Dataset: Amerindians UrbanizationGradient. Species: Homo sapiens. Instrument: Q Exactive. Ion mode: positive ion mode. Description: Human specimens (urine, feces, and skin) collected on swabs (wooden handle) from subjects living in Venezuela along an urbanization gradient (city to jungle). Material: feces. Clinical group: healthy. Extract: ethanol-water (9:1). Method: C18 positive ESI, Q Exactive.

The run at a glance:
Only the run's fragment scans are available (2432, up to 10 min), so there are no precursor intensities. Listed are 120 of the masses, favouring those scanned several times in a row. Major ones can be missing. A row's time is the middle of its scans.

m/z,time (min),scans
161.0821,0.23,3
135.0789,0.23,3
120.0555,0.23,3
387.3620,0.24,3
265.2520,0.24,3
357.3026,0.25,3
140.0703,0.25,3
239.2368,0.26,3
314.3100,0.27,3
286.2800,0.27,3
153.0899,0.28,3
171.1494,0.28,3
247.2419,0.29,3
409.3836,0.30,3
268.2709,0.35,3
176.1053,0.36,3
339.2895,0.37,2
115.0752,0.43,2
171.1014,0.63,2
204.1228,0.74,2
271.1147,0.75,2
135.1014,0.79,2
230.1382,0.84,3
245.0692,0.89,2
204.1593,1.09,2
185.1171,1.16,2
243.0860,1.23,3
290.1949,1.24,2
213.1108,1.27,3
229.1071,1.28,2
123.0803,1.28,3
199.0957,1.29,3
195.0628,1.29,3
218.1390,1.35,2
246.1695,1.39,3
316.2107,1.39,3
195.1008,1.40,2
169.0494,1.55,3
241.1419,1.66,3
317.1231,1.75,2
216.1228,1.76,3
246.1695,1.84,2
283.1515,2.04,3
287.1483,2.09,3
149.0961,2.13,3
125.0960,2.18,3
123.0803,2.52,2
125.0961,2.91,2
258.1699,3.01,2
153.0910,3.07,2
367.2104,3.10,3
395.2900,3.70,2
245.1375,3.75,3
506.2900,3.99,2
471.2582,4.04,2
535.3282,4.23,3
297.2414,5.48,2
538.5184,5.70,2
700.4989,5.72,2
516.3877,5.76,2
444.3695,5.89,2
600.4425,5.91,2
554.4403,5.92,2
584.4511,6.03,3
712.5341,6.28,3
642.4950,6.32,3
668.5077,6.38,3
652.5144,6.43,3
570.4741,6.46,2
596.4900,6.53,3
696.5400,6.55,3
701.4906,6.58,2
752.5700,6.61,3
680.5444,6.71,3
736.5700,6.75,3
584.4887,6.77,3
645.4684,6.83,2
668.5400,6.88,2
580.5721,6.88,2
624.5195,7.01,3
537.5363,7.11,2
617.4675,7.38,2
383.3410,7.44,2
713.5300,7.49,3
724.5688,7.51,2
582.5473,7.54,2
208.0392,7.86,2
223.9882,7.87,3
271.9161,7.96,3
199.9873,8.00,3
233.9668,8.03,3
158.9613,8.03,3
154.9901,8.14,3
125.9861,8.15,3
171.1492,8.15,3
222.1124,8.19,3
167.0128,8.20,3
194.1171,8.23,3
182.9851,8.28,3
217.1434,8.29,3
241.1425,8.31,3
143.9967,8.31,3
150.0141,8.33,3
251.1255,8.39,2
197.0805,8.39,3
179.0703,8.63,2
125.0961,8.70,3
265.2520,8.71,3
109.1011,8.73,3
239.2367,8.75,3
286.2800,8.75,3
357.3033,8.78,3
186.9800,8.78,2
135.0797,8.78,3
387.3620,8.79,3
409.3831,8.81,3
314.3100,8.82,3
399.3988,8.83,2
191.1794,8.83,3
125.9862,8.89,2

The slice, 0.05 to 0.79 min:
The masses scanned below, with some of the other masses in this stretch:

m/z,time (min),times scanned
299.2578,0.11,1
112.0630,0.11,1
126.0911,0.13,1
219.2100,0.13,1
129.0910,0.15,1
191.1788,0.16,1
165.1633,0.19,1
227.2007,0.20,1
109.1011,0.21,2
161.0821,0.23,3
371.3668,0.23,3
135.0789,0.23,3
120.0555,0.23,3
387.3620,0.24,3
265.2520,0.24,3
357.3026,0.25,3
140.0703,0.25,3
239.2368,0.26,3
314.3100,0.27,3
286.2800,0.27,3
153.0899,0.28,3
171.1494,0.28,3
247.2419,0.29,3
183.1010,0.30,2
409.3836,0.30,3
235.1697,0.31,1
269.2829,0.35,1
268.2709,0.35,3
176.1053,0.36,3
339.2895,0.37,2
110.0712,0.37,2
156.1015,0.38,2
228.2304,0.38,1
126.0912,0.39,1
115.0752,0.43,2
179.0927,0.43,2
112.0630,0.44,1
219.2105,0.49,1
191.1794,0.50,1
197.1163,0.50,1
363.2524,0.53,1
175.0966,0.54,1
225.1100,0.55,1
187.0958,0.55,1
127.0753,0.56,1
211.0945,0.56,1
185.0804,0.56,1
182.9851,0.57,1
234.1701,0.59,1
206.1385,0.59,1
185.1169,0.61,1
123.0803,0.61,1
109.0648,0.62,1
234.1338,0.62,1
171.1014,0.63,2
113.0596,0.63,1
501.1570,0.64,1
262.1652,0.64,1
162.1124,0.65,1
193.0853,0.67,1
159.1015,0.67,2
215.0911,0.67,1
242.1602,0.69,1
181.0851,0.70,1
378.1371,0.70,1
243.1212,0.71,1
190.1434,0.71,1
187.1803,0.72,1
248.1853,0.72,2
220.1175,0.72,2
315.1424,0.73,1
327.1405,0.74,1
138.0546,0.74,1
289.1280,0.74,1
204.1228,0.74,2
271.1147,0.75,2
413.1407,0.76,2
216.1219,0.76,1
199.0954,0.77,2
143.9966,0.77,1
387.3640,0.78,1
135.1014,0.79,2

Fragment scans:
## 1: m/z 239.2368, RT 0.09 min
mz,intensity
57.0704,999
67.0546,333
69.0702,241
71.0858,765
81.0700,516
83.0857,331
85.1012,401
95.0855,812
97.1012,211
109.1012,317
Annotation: The ion is C16H31O+. Class: Fatty Acyls.
Annotated peaks:
109.1012 C8H13+
97.1012 C7H13+
95.0855 C7H11+
85.1012 C6H13+
83.0857 C6H11+
81.0700 C6H9+
71.0858 C5H11+
69.0702 C5H9+
67.0546 C5H7+
57.0704 C4H9+

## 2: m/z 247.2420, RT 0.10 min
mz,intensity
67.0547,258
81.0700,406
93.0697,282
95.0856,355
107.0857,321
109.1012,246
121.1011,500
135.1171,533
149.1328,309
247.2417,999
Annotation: The ion is C18H31+.
Annotated peaks:
247.2417 precursor
149.1328 C11H17+ (C7H14 lost)
109.1012 C8H13+
107.0857 C8H11+
95.0856 C7H11+
93.0697 C7H9+
81.0700 C6H9+
67.0547 C5H7+

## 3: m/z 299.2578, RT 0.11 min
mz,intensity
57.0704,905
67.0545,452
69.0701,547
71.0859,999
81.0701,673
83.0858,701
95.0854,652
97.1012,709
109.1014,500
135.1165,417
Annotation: The ion is C18H35O3+. Class: Fatty Acyls.
Annotated peaks:
109.1014 C8H13+
97.1012 C7H13+
95.0854 C7H11+
83.0858 C6H11+
81.0701 C6H9+
71.0859 C5H11+
69.0701 C5H9+
67.0545 C5H7+
57.0704 C4H9+

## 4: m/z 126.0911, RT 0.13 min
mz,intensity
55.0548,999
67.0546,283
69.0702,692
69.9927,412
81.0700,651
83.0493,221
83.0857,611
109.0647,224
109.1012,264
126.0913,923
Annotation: The ion is C7H12NO+.
Annotated peaks:
126.0913 precursor
109.0647 C7H9O+ (NH3 lost)
83.0857 C6H11+ (HNCO lost)
83.0493 C5H7O+ (C2H5N lost)
81.0700 C6H9+ (CH3NO lost)
69.0702 C5H9+ (C2H3NO lost)
67.0546 C5H7+ (C2H5NO lost)
55.0548 C4H7+ (C3H5NO lost)

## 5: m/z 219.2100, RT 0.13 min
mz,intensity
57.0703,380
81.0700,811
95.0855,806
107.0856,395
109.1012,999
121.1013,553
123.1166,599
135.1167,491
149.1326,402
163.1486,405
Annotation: The ion is C16H27+.
Annotated peaks:
163.1486 C12H19+ (C4H8 lost)
149.1326 C11H17+ (C5H10 lost)
123.1166 C9H15+ (C7H12 lost)
109.1012 C8H13+
107.0856 C8H11+
95.0855 C7H11+
81.0700 C6H9+
57.0703 C4H9+

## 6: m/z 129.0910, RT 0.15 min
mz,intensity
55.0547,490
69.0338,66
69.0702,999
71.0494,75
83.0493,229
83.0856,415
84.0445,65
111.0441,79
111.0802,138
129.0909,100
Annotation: C7H13O2+; most likely C7H12O2 as [M+H]+. No structure assigned.
Annotated peaks:
129.0909 precursor
111.0802 C7H11O+ (H2O lost)
83.0856 C6H11+ (CH2O2 lost)
83.0493 C5H7O+ (C2H6O lost)
71.0494 C4H7O+ (C3H6O lost)
69.0702 C5H9+ (C2H4O2 lost)
69.0338 C4H5O+ (C3H8O lost)
55.0547 C4H7+ (C3H6O2 lost)

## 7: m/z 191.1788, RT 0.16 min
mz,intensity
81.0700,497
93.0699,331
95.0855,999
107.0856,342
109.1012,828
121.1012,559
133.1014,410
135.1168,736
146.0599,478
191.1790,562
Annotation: The ion is C14H23+.
Annotated peaks:
191.1790 precursor
109.1012 C8H13+ (C6H10 lost)
107.0856 C8H11+ (C6H12 lost)
95.0855 C7H11+ (C7H12 lost)
93.0699 C7H9+ (C7H14 lost)
81.0700 C6H9+

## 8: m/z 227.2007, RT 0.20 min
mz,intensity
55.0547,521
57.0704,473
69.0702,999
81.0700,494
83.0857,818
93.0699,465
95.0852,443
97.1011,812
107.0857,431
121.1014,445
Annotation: The ion is C14H27O2+. Class: Fatty Acyls.
Annotated peaks:
107.0857 C8H11+
97.1011 C7H13+
95.0852 C7H11+
93.0699 C7H9+
83.0857 C6H11+
81.0700 C6H9+
69.0702 C5H9+
57.0704 C4H9+
55.0547 C4H7+

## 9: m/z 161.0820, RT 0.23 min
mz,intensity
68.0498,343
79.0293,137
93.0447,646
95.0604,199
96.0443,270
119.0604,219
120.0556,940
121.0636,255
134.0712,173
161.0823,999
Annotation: The ion is C8H9N4+.
Annotated peaks:
161.0823 precursor
134.0712 C7H8N3+ (HCN lost)
121.0636 C6H7N3+•
120.0556 C6H6N3+ (C2H3N lost)
119.0604 C7H7N2+ (CH2N2 lost)
95.0604 C5H7N2+ (C3H2N2 lost)
93.0447 C5H5N2+ (C3H4N2 lost)
79.0293 C4H3N2+ (C4H6N2 lost)
68.0498 C4H6N+ (C4H3N3 lost)

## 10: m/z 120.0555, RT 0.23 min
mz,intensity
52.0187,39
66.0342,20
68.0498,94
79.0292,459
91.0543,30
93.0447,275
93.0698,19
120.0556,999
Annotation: The ion is C6H6N3+.
Annotated peaks:
120.0556 precursor
93.0447 C5H5N2+ (HCN lost)
79.0292 C4H3N2+ (C2H3N lost)
66.0342 C4H4N+ (C2H2N2 lost)
52.0187 C3H2N+ (C3H4N2 lost)

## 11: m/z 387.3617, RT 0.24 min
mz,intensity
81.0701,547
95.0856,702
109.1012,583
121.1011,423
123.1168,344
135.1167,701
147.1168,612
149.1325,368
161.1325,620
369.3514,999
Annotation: C27H47O+; most likely C27H46O as [M+H]+. No structure assigned. Class: Steroids and steroid derivatives.
Candidates for C27H46O [M+H]+, with the chance of each:
Cholestan-3-One, CC(C)CCCC(C)C1CCC2C3CCC4CC(=O)CCC4(C)C3CCC12C, p=0.17
CC(C)CCCC(C)C1CCC2C3CCC4CC(O)CCC45CC35CCC12C, p=0.05
not listed, p=0.78
Annotated peaks:
369.3514 C27H45+ (H2O lost)
161.1325 C12H17+
149.1325 C11H17+
147.1168 C11H15+
123.1168 C9H15+
109.1012 C8H13+
95.0856 C7H11+
81.0701 C6H9+

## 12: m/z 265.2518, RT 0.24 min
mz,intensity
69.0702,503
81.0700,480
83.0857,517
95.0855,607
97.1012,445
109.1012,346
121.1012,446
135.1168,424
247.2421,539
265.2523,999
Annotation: The ion is C18H33O+. Class: Fatty Acyls.
Annotated peaks:
265.2523 precursor
247.2421 C18H31+ (H2O lost)
109.1012 C8H13+
97.1012 C7H13+
95.0855 C7H11+
83.0857 C6H11+
81.0700 C6H9+
69.0702 C5H9+

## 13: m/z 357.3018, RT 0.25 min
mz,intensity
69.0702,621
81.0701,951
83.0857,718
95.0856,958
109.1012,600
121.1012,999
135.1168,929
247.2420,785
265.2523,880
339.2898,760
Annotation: [M+H]+ of MG 18:1, C21H40O4.
Annotated peaks:
339.2898 C21H39O3+ (H2O lost)
265.2523 C18H33O+ (C3H8O3 lost)
247.2420 C18H31+
109.1012 C8H13+
95.0856 C7H11+
83.0857 C6H11+
81.0701 C6H9+
69.0702 C5H9+

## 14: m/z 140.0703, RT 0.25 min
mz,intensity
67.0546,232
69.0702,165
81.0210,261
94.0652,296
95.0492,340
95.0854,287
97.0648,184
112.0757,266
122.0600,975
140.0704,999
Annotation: The ion is C7H10NO2+.
Annotated peaks:
140.0704 precursor
122.0600 C7H8NO+ (H2O lost)
112.0757 C6H10NO+ (CO lost)
97.0648 C6H9O+ (HNCO lost)
95.0492 C6H7O+ (CH3NO lost)
94.0652 C6H8N+ (CH2O2 lost)
81.0210 C4H3NO+•
69.0702 C5H9+ (C2HNO2 lost)
67.0546 C5H7+ (C2H3NO2 lost)

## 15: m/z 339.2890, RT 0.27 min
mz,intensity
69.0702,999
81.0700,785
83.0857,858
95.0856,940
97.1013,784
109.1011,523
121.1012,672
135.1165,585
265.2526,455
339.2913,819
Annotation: The ion is C21H39O3+. Class: Glycerolipids.
Annotated peaks:
339.2913 precursor
265.2526 C18H33O+ (C3H6O2 lost)
109.1011 C8H13+
97.1013 C7H13+
95.0856 C7H11+
83.0857 C6H11+
81.0700 C6H9+
69.0702 C5H9+

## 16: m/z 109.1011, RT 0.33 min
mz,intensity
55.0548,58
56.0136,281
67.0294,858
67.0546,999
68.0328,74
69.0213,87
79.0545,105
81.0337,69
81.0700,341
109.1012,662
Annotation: The ion is C8H13+.
Annotated peaks:
109.1012 precursor
81.0700 C6H9+ (C2H4 lost)
79.0545 C6H7+ (C2H6 lost)
67.0546 C5H7+ (C3H6 lost)
55.0548 C4H7+ (C4H6 lost)

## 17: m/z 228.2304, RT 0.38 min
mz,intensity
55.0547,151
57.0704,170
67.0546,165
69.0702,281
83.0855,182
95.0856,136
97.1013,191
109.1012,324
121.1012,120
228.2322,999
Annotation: The ion is C14H30NO+.
Annotated peaks:
228.2322 precursor
109.1012 C8H13+
97.1013 C7H13+
95.0856 C7H11+
83.0855 C6H11+
69.0702 C5H9+
67.0546 C5H7+
57.0704 C4H9+
55.0547 C4H7+

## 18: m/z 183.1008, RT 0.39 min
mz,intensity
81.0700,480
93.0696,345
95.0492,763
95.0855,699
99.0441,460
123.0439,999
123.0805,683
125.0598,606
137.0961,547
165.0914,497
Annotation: The ion is C10H15O3+.
Annotated peaks:
165.0914 C10H13O2+ (H2O lost)
137.0961 C9H13O+ (CH2O2 lost)
125.0598 C7H9O2+ (C3H6O lost)
123.0439 C7H7O2+ (C3H8O lost)
99.0441 C5H7O2+ (C5H8O lost)
95.0855 C7H11+ (C3H4O3 lost)
95.0492 C6H7O+ (C4H8O2 lost)
93.0696 C7H9+ (C3H6O3 lost)
81.0700 C6H9+

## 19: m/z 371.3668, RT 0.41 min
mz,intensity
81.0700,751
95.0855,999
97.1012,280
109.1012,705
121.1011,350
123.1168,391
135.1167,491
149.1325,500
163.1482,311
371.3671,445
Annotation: The ion is C27H47+. Class: Steroids and steroid derivatives.
Annotated peaks:
371.3671 precursor
163.1482 C12H19+
149.1325 C11H17+
123.1168 C9H15+
109.1012 C8H13+
97.1012 C7H13+
95.0855 C7H11+
81.0700 C6H9+

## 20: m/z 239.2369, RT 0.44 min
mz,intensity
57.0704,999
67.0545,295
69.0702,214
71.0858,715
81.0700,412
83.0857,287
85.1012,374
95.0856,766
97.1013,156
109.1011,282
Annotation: The ion is C16H31O+. Class: Fatty Acyls.
Annotated peaks:
109.1011 C8H13+
97.1013 C7H13+
95.0856 C7H11+
85.1012 C6H13+
83.0857 C6H11+
81.0700 C6H9+
71.0858 C5H11+
69.0702 C5H9+
67.0545 C5H7+
57.0704 C4H9+

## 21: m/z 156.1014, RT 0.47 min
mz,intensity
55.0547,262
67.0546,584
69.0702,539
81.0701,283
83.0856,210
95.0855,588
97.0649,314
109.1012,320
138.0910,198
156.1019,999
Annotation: The ion is C8H14NO2+.
Annotated peaks:
156.1019 precursor
138.0910 C8H12NO+ (H2O lost)
97.0649 C6H9O+ (C2H5NO lost)
95.0855 C7H11+ (CH3NO2 lost)
83.0856 C6H11+ (C2H3NO2 lost)
81.0701 C6H9+ (C2H5NO2 lost)
69.0702 C5H9+ (C3H5NO2 lost)
67.0546 C5H7+ (C3H7NO2 lost)
55.0547 C4H7+

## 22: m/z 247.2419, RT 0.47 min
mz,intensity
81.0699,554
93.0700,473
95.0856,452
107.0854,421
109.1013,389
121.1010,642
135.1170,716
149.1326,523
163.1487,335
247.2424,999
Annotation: The ion is C18H31+.
Annotated peaks:
247.2424 precursor
163.1487 C12H19+ (C6H12 lost)
149.1326 C11H17+ (C7H14 lost)
109.1013 C8H13+
107.0854 C8H11+
95.0856 C7H11+
93.0700 C7H9+
81.0699 C6H9+

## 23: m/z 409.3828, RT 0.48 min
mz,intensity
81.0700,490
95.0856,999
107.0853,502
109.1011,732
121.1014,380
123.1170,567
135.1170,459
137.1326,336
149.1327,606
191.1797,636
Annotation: The ion is C30H49+.
Annotated peaks:
191.1797 C14H23+
149.1327 C11H17+
137.1326 C10H17+
123.1170 C9H15+
109.1011 C8H13+
107.0853 C8H11+
95.0856 C7H11+
81.0700 C6H9+

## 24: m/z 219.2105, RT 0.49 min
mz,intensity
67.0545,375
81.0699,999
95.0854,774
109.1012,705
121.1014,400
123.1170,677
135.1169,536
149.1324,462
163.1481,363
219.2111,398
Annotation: The ion is C16H27+.
Annotated peaks:
219.2111 precursor
163.1481 C12H19+ (C4H8 lost)
149.1324 C11H17+ (C5H10 lost)
123.1170 C9H15+ (C7H12 lost)
109.1012 C8H13+
95.0854 C7H11+
81.0699 C6H9+
67.0545 C5H7+

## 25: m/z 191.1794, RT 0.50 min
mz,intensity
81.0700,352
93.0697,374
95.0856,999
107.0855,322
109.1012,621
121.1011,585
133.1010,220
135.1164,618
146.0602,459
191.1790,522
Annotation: The ion is C14H23+.
Annotated peaks:
191.1790 precursor
109.1012 C8H13+ (C6H10 lost)
107.0855 C8H11+ (C6H12 lost)
95.0856 C7H11+ (C7H12 lost)
93.0697 C7H9+ (C7H14 lost)
81.0700 C6H9+

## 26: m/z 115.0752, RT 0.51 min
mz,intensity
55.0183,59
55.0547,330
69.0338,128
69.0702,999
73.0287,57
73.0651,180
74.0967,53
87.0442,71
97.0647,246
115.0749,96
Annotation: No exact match. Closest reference: Mevalolactone, CC1(O)CCOC(=O)C1 ([M+H]+ 131.0703), shifted by -15.9949 (-O). Likely C6H10O2, observed as [M+H]+. Reads as one oxygen fewer (a deoxy form). Treat the relationship as a lead only.
Annotated peaks:
115.0749 precursor
97.0647 C6H9O+ (H2O lost)
87.0442 C4H7O2+ (C2H4 lost)
73.0651 C4H9O+ (C2H2O lost)
69.0702 C5H9+ (CH2O2 lost)
69.0338 C4H5O+ (C2H6O lost)
55.0547 C4H7+ (C2H4O2 lost)

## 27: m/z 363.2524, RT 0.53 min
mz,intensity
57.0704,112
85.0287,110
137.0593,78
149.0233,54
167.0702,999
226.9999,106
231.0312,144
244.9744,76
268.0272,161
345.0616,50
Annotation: The ion is C22H35O4+.
Annotated peaks:
167.0702 C9H11O3+
149.0233 C8H5O3+
137.0593 C8H9O2+
85.0287 C4H5O2+
57.0704 C4H9+

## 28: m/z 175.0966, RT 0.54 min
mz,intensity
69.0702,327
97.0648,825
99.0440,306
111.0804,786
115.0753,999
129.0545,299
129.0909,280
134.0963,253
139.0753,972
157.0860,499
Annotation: C8H15O4+; most likely C8H14O4 as [M+H]+. No structure assigned.
Annotated peaks:
157.0860 C8H13O3+ (H2O lost)
139.0753 C8H11O2+ (2 H2O lost)
129.0909 C7H13O2+ (CH2O2 lost)
129.0545 C6H9O3+ (C2H6O lost)
115.0753 C6H11O2+ (C2H4O2 lost)
111.0804 C7H11O+ (CH2O2 + H2O lost)
99.0440 C5H7O2+ (C3H8O2 lost)
97.0648 C6H9O+ (C2H6O3 lost)
69.0702 C5H9+

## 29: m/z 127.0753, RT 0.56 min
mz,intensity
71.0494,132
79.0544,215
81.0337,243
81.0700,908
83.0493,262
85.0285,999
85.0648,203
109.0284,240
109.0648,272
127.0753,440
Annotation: The ion is C7H11O2+.
Annotated peaks:
127.0753 precursor
109.0648 C7H9O+ (H2O lost)
85.0648 C5H9O+ (C2H2O lost)
85.0285 C4H5O2+ (C3H6 lost)
83.0493 C5H7O+ (C2H4O lost)
81.0700 C6H9+ (CH2O2 lost)
81.0337 C5H5O+ (C2H6O lost)
79.0544 C6H7+ (CH4O2 lost)
71.0494 C4H7O+ (C3H4O lost)

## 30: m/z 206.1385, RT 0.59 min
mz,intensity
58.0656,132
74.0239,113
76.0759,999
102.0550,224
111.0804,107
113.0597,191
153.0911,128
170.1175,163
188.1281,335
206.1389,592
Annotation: The ion is C9H20NO4+.
Annotated peaks:
206.1389 precursor
188.1281 C9H18NO3+ (H2O lost)
170.1175 C9H16NO2+ (2 H2O lost)
153.0911 C9H13O2+ (2 H2O + NH3 lost)
113.0597 C6H9O2+
111.0804 C7H11O+
102.0550 C4H8NO2+
76.0759 C3H10NO+
74.0239 C2H4NO2+
58.0656 C3H8N+

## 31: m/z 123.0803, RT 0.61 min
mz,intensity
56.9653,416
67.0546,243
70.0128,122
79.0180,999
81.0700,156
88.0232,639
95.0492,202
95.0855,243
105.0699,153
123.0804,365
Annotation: C8H11O+; most likely C8H10O as [M+H]+. No structure assigned.
Annotated peaks:
105.0699 C8H9+ (H2O lost)
95.0855 C7H11+ (CO lost)
95.0492 C6H7O+ (C2H4 lost)
81.0700 C6H9+ (C2H2O lost)
79.0180 C5H3O+ (C3H8 lost)
67.0546 C5H7+ (C3H4O lost)

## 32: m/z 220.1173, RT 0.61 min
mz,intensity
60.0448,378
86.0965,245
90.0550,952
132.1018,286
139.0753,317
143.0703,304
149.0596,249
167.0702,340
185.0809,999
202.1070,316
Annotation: C9H18NO5+; most likely C9H17NO5 as [M+H]+. No structure assigned.
Annotated peaks:
202.1070 C9H16NO4+ (H2O lost)
185.0809 C9H13O4+ (H2O + NH3 lost)
167.0702 C9H11O3+ (2 H2O + NH3 lost)
149.0596 C9H9O2+
143.0703 C7H11O3+ (C2H7NO2 lost)
139.0753 C8H11O2+
132.1018 C6H14NO2+ (C3H4O3 lost)
90.0550 C3H8NO2+
86.0965 C5H12N+
60.0448 C2H6NO+

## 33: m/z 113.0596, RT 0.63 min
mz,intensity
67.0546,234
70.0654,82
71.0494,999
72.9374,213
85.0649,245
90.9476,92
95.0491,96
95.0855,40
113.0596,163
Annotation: The ion is C6H9O2+. May be an in-source fragment.
Annotated peaks:
113.0596 precursor
95.0491 C6H7O+ (H2O lost)
85.0649 C5H9O+ (CO lost)
71.0494 C4H7O+ (C2H2O lost)
67.0546 C5H7+ (CH2O2 lost)

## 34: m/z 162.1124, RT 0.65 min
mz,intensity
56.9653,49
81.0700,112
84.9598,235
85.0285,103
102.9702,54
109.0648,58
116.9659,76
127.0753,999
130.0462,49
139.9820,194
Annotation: C7H16NO3+; most likely C7H12O3 as [M+NH4]+. No structure assigned.
Candidates for C7H12O3 [M+NH4]+, with the chance of each:
5-(2-hydroxypropyl)oxolan-2-one, CC(O)CC1CCC(=O)O1, p=0.24
3-(oxolan-2-yl)propanoic acid, O=C(O)CCC1CCCO1, p=0.04
not listed, p=0.72
Annotated peaks:
127.0753 C7H11O2+ (H2O + NH3 lost)
109.0648 C7H9O+ (2 H2O + NH3 lost)
85.0285 C4H5O2+
81.0700 C6H9+

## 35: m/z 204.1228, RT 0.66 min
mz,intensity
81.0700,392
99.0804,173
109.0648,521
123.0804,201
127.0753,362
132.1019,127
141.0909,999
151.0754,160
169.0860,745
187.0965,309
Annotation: The ion is C9H18NO4+.
Annotated peaks:
187.0965 C9H15O4+ (NH3 lost)
169.0860 C9H13O3+ (H2O + NH3 lost)
151.0754 C9H11O2+ (2 H2O + NH3 lost)
141.0909 C8H13O2+ (CH5NO2 lost)
127.0753 C7H11O2+ (C2H7NO2 lost)
109.0648 C7H9O+
99.0804 C6H11O+
81.0700 C6H9+

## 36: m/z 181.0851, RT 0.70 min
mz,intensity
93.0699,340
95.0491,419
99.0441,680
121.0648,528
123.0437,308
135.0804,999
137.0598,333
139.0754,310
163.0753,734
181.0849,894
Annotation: The ion is C10H13O3+.
Annotated peaks:
181.0849 precursor
163.0753 C10H11O2+ (H2O lost)
139.0754 C8H11O2+ (C2H2O lost)
137.0598 C8H9O2+ (C2H4O lost)
123.0437 C7H7O2+ (C3H6O lost)
121.0648 C8H9O+ (C2H4O2 lost)
99.0441 C5H7O2+ (C5H6O lost)
95.0491 C6H7O+ (C4H6O2 lost)
93.0699 C7H9+ (C3H4O3 lost)

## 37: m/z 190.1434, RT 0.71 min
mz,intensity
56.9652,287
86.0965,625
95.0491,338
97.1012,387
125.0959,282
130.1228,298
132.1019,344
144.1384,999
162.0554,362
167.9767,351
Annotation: C9H20NO3+; most likely C9H19NO3 as [M+H]+. No structure assigned. Class: Carboxylic acids and derivatives.
Candidates for C9H19NO3 [M+H]+, with the chance of each:
CC(C)CC(NC(C)CO)C(=O)O, p=0.21
CCC(C)C(NC(C)CO)C(=O)O, p=0.21
not listed, p=0.58
Annotated peaks:
144.1384 C8H18NO+ (CH2O2 lost)
132.1019 C6H14NO2+ (C3H6O lost)
130.1228 C7H16NO+ (C2H4O2 lost)
97.1012 C7H13+ (C2H7NO3 lost)
95.0491 C6H7O+
86.0965 C5H12N+

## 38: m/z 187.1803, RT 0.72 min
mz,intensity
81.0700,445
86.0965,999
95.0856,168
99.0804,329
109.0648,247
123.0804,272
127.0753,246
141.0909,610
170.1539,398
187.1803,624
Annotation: C10H23N2O+; most likely C10H22N2O as [M+H]+. No structure assigned.
Annotated peaks:
187.1803 precursor
170.1539 C10H20NO+ (NH3 lost)
99.0804 C6H11O+ (C4H12N2 lost)
95.0856 C7H11+
86.0965 C5H12N+
81.0700 C6H9+

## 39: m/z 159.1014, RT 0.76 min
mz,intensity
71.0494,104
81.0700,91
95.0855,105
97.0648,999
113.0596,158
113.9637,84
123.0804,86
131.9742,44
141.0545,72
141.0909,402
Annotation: C8H15O3+; most likely C8H14O3 as [M+H]+. No structure assigned.
Annotated peaks:
141.0909 C8H13O2+ (H2O lost)
113.0596 C6H9O2+ (C2H6O lost)
97.0648 C6H9O+ (C2H6O2 lost)
95.0855 C7H11+ (CH2O2 + H2O lost)
81.0700 C6H9+ (C2H6O3 lost)
71.0494 C4H7O+ (C4H8O2 lost)

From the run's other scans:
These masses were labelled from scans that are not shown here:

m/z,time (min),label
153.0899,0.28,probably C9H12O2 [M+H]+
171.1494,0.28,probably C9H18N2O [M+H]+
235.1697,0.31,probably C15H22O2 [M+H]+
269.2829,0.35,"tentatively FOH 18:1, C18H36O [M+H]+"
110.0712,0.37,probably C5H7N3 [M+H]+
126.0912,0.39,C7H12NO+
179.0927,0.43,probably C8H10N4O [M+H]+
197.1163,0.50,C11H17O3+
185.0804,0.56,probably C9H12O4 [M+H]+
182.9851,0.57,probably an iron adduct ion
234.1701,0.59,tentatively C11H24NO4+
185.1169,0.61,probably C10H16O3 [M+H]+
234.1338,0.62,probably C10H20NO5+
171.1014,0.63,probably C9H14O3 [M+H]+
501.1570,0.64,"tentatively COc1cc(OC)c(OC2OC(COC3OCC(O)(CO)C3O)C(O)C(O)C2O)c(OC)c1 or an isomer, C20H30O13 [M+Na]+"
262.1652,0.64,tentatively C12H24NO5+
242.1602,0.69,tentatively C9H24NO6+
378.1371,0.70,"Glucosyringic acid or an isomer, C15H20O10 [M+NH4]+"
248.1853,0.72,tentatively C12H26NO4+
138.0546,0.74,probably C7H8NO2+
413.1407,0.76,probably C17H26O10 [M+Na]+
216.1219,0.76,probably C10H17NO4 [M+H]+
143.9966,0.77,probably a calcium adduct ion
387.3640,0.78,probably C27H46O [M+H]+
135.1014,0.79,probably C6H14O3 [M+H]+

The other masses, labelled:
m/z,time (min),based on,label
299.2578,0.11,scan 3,C18H35O3+
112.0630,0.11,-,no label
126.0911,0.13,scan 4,C7H12NO+
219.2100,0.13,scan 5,C16H27+
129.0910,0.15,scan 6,probably C7H12O2 [M+H]+
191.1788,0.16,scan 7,C14H23+
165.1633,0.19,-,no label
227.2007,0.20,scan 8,C14H27O2+
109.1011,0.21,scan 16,C8H13+
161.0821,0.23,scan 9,C8H9N4+
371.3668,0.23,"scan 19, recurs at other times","C27H47+ (perhaps background, or a peak's tail)"
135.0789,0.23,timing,probably [M+H-H2O]+ of the molecule that gives 153.0899 (C9H12O2)
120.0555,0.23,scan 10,C6H6N3+
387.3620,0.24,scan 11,probably C27H46O [M+H]+
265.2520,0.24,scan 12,C18H33O+
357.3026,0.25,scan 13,"MG 18:1, C21H40O4 [M+H]+"
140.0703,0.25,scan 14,C7H10NO2+
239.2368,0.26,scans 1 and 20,C16H31O+
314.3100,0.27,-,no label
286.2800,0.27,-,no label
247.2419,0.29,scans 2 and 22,C18H31+
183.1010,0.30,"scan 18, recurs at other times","C10H15O3+ (perhaps background, or a peak's tail)"
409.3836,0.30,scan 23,C30H49+
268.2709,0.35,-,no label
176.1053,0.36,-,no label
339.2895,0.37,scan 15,C21H39O3+
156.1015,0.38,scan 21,C8H14NO2+
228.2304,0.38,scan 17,C14H30NO+
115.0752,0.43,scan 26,probably C6H10O2 [M+H]+
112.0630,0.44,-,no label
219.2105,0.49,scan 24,C16H27+
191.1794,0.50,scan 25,C14H23+
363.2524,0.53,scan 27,C22H35O4+
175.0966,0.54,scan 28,probably C8H14O4 [M+H]+
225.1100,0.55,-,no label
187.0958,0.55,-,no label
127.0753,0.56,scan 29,C7H11O2+
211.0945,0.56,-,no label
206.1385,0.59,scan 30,C9H20NO4+
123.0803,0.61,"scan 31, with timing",probably [M+H-2H2O]+ of the molecule that gives 159.1015 (C8H14O3)
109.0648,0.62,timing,probably [M+H-2H2O]+ of the molecule that gives 162.1124 (C7H12O3)
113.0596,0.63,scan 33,C6H9O2+
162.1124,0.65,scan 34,probably C7H12O3 [M+NH4]+
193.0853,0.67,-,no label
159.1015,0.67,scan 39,probably C8H14O3 [M+H]+
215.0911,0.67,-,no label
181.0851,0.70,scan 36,C10H13O3+
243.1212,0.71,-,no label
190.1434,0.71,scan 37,probably C9H19NO3 [M+H]+
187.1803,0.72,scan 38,probably C10H22N2O [M+H]+
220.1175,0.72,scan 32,probably C9H17NO5 [M+H]+
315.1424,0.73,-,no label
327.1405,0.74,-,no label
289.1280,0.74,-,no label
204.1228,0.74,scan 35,C9H18NO4+
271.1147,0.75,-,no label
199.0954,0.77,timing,probably [M+H-NH3]+ of the molecule that gives 216.1219 (C10H17NO4)

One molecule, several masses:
- At 0.28 min, 2 masses probably come from one molecule, C9H12O2: 153.0899 [M+H]+ and 135.0789 [M+H-H2O]+.
- At 0.65 min, 2 masses probably come from one molecule, C7H12O3: 162.1124 [M+NH4]+ and 109.0648 [M+H-2H2O]+.
- At 0.67 min, 2 masses probably come from one molecule, C8H14O3: 159.1015 [M+H]+ and 123.0803 [M+H-2H2O]+.
- At 0.76 min, 2 masses probably come from one molecule, C10H17NO4: 216.1219 [M+H]+ and 199.0954 [M+H-NH3]+.